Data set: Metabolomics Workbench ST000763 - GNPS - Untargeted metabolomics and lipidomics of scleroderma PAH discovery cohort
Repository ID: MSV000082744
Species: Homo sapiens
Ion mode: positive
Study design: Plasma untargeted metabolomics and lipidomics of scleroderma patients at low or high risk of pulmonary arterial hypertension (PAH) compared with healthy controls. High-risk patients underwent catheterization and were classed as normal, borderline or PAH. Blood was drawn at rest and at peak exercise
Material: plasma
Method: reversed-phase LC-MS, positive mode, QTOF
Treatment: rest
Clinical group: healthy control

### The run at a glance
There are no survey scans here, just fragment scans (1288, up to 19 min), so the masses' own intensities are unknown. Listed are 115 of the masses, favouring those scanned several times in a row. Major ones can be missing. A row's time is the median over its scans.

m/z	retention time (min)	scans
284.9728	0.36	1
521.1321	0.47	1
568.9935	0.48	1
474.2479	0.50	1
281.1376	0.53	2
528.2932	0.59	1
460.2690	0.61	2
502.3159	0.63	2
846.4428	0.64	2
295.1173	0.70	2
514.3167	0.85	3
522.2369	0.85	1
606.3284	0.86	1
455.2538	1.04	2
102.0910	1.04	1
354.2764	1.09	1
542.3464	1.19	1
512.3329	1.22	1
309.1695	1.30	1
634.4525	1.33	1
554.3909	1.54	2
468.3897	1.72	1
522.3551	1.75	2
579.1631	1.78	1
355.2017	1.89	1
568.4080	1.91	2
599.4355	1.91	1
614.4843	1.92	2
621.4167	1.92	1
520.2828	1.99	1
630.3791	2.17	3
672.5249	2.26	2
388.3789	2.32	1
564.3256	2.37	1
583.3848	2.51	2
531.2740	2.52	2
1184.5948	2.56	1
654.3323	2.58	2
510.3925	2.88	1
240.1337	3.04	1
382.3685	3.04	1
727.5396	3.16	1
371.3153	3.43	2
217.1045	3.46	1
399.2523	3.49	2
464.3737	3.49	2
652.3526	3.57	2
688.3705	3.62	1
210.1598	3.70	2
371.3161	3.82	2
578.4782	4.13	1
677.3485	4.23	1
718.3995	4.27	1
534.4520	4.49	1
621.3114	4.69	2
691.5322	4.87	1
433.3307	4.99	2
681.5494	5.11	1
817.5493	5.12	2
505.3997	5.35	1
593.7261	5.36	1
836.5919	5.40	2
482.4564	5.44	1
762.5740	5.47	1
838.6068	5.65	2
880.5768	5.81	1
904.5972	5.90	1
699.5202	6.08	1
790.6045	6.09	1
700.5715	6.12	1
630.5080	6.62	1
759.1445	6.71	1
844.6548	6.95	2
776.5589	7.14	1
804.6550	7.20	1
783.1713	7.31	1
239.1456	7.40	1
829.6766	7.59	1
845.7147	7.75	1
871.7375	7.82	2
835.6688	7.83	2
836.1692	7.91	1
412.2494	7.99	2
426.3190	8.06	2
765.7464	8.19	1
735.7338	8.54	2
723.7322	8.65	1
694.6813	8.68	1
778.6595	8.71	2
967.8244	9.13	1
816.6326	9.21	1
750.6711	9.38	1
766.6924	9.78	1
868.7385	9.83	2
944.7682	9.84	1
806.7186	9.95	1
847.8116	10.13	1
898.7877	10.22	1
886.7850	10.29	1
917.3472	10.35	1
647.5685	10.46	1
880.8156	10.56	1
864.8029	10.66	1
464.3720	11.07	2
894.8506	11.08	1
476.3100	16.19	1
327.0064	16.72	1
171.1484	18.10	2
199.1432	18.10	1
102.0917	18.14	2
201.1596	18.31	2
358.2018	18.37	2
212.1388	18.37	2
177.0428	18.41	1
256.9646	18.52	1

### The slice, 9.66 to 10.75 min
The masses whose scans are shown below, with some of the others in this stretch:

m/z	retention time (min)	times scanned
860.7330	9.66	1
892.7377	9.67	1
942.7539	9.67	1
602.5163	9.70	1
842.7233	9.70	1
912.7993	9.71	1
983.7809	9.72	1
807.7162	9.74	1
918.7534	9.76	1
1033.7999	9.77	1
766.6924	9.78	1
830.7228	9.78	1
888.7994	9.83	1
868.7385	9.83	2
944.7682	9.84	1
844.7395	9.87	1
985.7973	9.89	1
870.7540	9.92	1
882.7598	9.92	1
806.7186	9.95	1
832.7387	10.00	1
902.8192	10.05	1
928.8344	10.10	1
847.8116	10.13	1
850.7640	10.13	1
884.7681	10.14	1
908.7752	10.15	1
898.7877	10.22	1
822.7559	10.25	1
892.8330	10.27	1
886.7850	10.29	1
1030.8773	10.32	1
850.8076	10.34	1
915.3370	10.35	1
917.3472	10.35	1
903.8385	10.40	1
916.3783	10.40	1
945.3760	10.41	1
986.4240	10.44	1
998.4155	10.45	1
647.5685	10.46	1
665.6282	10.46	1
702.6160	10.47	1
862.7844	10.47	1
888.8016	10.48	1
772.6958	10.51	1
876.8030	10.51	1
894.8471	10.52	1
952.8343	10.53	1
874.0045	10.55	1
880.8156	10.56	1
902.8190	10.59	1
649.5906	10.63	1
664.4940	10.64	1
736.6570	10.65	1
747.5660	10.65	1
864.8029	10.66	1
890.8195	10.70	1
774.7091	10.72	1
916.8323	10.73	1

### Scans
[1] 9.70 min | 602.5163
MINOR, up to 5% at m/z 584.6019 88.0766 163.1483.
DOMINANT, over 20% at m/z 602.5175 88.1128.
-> Best ion formula, uncertain: C38H68NO4+. A better scan would help confirm this. (p = 0.69).
Possible structures for C38H67NO4 [M+H]+ (probability): CCCCCNC(=O)CCCCCCCCCCCCCOC1CC2(C)C(O)CCC2C2CCC3CC(=O)CCC3(C)C12, p=14%; something else, p=86%
Peak assignments: 602.5175 = C38H68NO4+ precursor; 88.1128 = C5H14N+; 88.0766 = C4H10NO+

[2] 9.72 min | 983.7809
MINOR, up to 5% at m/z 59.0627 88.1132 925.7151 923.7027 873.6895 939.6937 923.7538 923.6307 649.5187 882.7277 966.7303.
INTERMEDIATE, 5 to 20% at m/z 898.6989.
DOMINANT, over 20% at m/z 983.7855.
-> Best ion formula, uncertain: C63H103N2O6+. This ion alone may not settle the call. (p = 0.81).
Peak assignments: 983.7855 = C63H103N2O6+ precursor; 925.7151 = C60H95NO6+•; 923.7538 = C62H99O5+ (loss of CH4N2O); 923.7027 = C60H93NO6+•; 898.6989 = C58H92NO6+ (loss of C5H11N); 88.1132 = C5H14N+

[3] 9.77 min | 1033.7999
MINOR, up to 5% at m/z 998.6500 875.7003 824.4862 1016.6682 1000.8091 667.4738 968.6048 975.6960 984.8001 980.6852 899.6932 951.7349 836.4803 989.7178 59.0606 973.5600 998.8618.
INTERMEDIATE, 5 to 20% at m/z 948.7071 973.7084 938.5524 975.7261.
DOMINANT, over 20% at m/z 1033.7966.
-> Best ion formula, uncertain: C67H105N2O6+. This ion alone may not settle the call.

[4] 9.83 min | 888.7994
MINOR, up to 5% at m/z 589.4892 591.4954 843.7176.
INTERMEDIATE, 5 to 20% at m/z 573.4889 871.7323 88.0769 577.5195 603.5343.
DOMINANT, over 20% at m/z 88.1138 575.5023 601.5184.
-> Ion formula C56H106NO6+; adduct and structure open. (p = 0.97). Class: Glycerolipids.
Peak assignments: 603.5343 = C39H71O4+; 601.5184 = C39H69O4+; 577.5195 = C37H69O4+; 575.5023 = C37H67O4+; 573.4889 = C37H65O4+

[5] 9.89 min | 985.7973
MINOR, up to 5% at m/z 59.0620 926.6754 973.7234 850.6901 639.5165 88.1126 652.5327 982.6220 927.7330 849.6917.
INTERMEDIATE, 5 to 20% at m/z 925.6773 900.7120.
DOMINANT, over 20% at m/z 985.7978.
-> Best ion formula, uncertain: C63H105N2O6+. This ion alone may not settle the call.

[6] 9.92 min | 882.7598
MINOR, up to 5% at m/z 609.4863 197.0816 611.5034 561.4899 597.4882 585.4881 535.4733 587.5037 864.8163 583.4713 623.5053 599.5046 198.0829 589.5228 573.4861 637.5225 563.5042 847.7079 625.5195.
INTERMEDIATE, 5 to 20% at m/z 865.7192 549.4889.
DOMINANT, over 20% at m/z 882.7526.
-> Ion formula C56H100NO6+; adduct and structure open. (p = 0.93).
Peak assignments: 882.7526 = C56H100NO6+ precursor; 637.5225 = C42H69O4+; 625.5195 = C41H69O4+; 623.5053 = C41H67O4+; 611.5034 = C40H67O4+; 609.4863 = C40H65O4+; 599.5046 = C39H67O4+; 597.4882 = C39H65O4+; 589.5228 = C38H69O4+; 587.5037 = C38H67O4+; 585.4881 = C38H65O4+; 583.4713 = C38H63O4+; 573.4861 = C37H65O4+; 563.5042 = C36H67O4+; 561.4899 = C36H65O4+; 549.4889 = C35H65O4+; 535.4733 = C34H63O4+; 197.0816 = C10H13O4+

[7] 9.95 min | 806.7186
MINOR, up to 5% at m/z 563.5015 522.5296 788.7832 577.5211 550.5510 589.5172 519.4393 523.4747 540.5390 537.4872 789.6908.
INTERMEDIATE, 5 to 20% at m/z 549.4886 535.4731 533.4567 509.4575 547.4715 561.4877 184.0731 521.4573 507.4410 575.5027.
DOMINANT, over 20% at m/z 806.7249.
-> [M+NH4]+ of C50H92O6. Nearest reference: TG 47:2; the fit is partial.
Peak assignments: 806.7249 = C50H96NO6+ precursor; 589.5172 = C38H69O4+; 575.5027 = C37H67O4+; 563.5015 = C36H67O4+; 561.4877 = C36H65O4+; 549.4886 = C35H65O4+; 547.4715 = C35H63O4+; 535.4731 = C34H63O4+; 533.4567 = C34H61O4+; 521.4573 = C33H61O4+; 507.4410 = C32H59O4+

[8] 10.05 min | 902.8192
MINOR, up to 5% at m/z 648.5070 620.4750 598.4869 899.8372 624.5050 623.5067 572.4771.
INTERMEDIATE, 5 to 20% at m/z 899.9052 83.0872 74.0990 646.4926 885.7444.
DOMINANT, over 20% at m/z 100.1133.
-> Best ion formula, uncertain: C57H108NO6+. (p = 0.78)

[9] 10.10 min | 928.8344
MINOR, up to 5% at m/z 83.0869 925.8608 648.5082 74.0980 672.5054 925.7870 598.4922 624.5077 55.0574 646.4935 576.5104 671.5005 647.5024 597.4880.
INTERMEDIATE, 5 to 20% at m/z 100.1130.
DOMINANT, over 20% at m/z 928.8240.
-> Best ion formula, uncertain: C59H110NO6+. (p = 0.57)

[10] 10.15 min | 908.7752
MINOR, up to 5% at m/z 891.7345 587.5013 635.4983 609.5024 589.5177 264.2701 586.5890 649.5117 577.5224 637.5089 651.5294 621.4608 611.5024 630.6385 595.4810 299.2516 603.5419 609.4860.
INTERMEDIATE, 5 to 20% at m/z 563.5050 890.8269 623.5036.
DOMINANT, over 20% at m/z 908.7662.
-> Best ion formula, uncertain: C58H102NO6+. (p = 0.83). Class: Glycerolipids.
Peak assignments: 908.7662 = C58H102NO6+ precursor; 623.5036 = C41H67O4+; 611.5024 = C40H67O4+; 609.4860 = C40H65O4+; 589.5177 = C38H69O4+; 587.5013 = C38H67O4+; 577.5224 = C37H69O4+; 563.5050 = C36H67O4+; 264.2701 = C18H34N+

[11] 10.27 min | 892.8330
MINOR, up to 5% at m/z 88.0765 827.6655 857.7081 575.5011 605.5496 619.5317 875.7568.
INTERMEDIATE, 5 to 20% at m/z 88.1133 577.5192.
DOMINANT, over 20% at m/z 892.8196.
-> Ion formula C56H110NO6+; adduct and structure open. (p = 0.95). Class: Glycerolipids.
Peak assignments: 577.5192 = C37H69O4+

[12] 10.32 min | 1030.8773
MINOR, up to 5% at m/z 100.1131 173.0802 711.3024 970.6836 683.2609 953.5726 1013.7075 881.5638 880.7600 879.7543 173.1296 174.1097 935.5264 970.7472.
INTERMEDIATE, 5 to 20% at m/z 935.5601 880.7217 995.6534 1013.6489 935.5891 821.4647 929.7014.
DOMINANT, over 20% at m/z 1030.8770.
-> Best ion formula, uncertain: C67H116NO6+.

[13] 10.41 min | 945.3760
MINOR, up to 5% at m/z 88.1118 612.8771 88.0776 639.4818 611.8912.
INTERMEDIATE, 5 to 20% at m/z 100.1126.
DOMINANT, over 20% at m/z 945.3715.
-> By mass alone: 100.1126 C6H14N+, 88.1118 C5H14N+. No formula scored well. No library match.

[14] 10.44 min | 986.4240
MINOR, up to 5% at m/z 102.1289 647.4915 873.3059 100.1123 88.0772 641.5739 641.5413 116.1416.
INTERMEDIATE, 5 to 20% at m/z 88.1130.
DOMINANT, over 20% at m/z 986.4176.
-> By mass alone: 102.1289 C6H16N+, 100.1123 C6H14N+, 88.1130 C5H14N+. No formula scored well. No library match.

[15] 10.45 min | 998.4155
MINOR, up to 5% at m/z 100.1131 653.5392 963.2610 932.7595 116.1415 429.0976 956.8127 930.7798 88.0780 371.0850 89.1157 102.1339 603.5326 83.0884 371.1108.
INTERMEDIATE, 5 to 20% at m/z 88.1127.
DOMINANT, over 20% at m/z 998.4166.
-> By mass alone: 100.1131 C6H14N+, 88.1127 C5H14N+. No formula scored well. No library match.

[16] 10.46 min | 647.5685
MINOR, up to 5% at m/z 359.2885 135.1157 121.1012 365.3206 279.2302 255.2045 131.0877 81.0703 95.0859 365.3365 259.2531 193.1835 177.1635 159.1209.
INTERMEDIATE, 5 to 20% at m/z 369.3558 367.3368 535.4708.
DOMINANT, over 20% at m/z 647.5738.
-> By mass alone: 121.1012 C9H13+, 95.0859 C7H11+, 81.0703 C6H9+. No formula scored well. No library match.

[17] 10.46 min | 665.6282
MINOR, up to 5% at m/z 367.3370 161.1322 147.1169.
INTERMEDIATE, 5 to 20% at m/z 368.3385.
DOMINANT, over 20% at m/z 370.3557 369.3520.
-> Ion formula C46H81O2+; adduct and structure open.

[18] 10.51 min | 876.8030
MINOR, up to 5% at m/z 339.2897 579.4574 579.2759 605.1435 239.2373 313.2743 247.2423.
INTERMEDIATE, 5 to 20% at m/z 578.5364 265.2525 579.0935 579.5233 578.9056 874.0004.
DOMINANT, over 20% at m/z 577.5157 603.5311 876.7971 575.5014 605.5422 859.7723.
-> Ion formula C55H106NO6+; adduct and structure open. A better scan would help confirm this.

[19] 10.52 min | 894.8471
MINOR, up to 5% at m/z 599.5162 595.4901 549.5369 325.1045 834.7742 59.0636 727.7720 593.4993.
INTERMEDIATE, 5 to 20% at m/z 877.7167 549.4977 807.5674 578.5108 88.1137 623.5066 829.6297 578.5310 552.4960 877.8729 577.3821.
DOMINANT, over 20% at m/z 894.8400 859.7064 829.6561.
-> Best ion formula, uncertain: C56H112NO6+.

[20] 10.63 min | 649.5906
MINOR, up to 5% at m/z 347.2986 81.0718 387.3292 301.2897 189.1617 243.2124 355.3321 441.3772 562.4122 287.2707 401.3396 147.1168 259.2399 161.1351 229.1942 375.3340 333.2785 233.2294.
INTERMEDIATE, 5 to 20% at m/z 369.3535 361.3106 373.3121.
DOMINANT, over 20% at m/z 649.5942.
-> A weak lead: CE 18:2, C45H76O2, [M+H]+. (p = 0.56).
Peak assignments: 649.5942 = C45H77O2+ precursor; 387.3292 = C26H43O2+; 373.3121 = C25H41O2+; 369.3535 = C27H45+; 361.3106 = C24H41O2+; 333.2785 = C22H37O2+; 301.2897 = C22H37+; 243.2124 = C18H27+; 229.1942 = C17H25+; 147.1168 = C11H15+

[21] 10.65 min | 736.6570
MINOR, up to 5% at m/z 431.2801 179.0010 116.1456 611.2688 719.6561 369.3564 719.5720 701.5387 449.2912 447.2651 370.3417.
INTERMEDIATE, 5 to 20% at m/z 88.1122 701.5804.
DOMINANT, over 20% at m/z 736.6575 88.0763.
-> By mass alone: 88.1122 C5H14N+, 88.0763 C4H10NO+. No formula scored well. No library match.

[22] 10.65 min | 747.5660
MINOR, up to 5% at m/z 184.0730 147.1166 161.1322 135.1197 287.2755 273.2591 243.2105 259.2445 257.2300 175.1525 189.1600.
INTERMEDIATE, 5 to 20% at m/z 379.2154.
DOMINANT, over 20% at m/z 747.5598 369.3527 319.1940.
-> By mass alone: 161.1322 C12H17+, 147.1166 C11H15+. Formula candidates: C40H80N2O8P+ 0.36. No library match.

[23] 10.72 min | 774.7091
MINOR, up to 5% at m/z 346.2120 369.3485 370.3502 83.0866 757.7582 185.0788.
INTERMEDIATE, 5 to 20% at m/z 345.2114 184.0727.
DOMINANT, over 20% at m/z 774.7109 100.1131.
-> By mass alone: 100.1131 C6H14N+, 83.0866 C6H11+. No formula scored well. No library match.

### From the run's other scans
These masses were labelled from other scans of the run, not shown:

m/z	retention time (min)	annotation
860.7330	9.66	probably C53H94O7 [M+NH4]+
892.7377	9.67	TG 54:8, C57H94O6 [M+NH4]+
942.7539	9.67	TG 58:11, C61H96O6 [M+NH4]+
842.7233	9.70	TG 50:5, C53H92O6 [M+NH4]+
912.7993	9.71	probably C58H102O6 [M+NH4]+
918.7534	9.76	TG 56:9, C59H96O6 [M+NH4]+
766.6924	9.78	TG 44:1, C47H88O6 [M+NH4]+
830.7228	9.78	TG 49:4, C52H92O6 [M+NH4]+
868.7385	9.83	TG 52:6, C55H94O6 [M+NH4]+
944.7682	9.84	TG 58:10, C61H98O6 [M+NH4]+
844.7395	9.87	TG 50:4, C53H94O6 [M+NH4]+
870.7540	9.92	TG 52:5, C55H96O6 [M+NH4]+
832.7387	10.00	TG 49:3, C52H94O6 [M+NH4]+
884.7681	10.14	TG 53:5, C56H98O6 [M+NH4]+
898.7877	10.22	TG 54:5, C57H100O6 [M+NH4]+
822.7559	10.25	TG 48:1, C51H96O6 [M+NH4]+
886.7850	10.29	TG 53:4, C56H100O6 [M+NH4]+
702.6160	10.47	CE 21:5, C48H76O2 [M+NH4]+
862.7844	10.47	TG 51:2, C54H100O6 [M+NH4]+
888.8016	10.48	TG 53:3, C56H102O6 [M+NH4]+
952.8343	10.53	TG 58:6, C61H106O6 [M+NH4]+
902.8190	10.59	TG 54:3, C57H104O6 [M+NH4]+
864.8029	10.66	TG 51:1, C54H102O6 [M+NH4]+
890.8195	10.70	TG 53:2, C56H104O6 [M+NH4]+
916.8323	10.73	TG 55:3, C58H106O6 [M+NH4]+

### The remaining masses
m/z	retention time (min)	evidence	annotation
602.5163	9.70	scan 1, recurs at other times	tentatively C38H68NO4+ (perhaps background, or a peak's tail)
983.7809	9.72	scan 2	tentatively C63H103N2O6+
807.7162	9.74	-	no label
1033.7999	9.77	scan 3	tentatively C67H105N2O6+
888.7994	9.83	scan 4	C56H106NO6+
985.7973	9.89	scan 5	tentatively C63H105N2O6+
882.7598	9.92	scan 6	C56H100NO6+
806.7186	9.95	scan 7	tentatively TG 47:2 or an isomer, C50H92O6 [M+NH4]+
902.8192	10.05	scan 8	tentatively C57H108NO6+
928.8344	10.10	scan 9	tentatively C59H110NO6+
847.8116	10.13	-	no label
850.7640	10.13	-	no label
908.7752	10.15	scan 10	tentatively C58H102NO6+
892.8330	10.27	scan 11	C56H110NO6+
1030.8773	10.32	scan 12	tentatively C67H116NO6+
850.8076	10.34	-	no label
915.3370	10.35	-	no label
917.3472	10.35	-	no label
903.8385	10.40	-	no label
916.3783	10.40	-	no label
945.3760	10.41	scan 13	no label
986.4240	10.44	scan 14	no label
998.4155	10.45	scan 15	no label
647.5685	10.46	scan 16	no label
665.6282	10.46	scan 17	probably C46H81O2+
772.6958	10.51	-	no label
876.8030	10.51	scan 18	probably C55H106NO6+
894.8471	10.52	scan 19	tentatively C56H112NO6+
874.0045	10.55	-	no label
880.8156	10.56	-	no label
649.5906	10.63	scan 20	tentatively CE 18:2, C45H76O2 [M+H]+
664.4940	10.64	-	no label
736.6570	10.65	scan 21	no label
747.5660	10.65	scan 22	no label
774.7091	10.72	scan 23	no label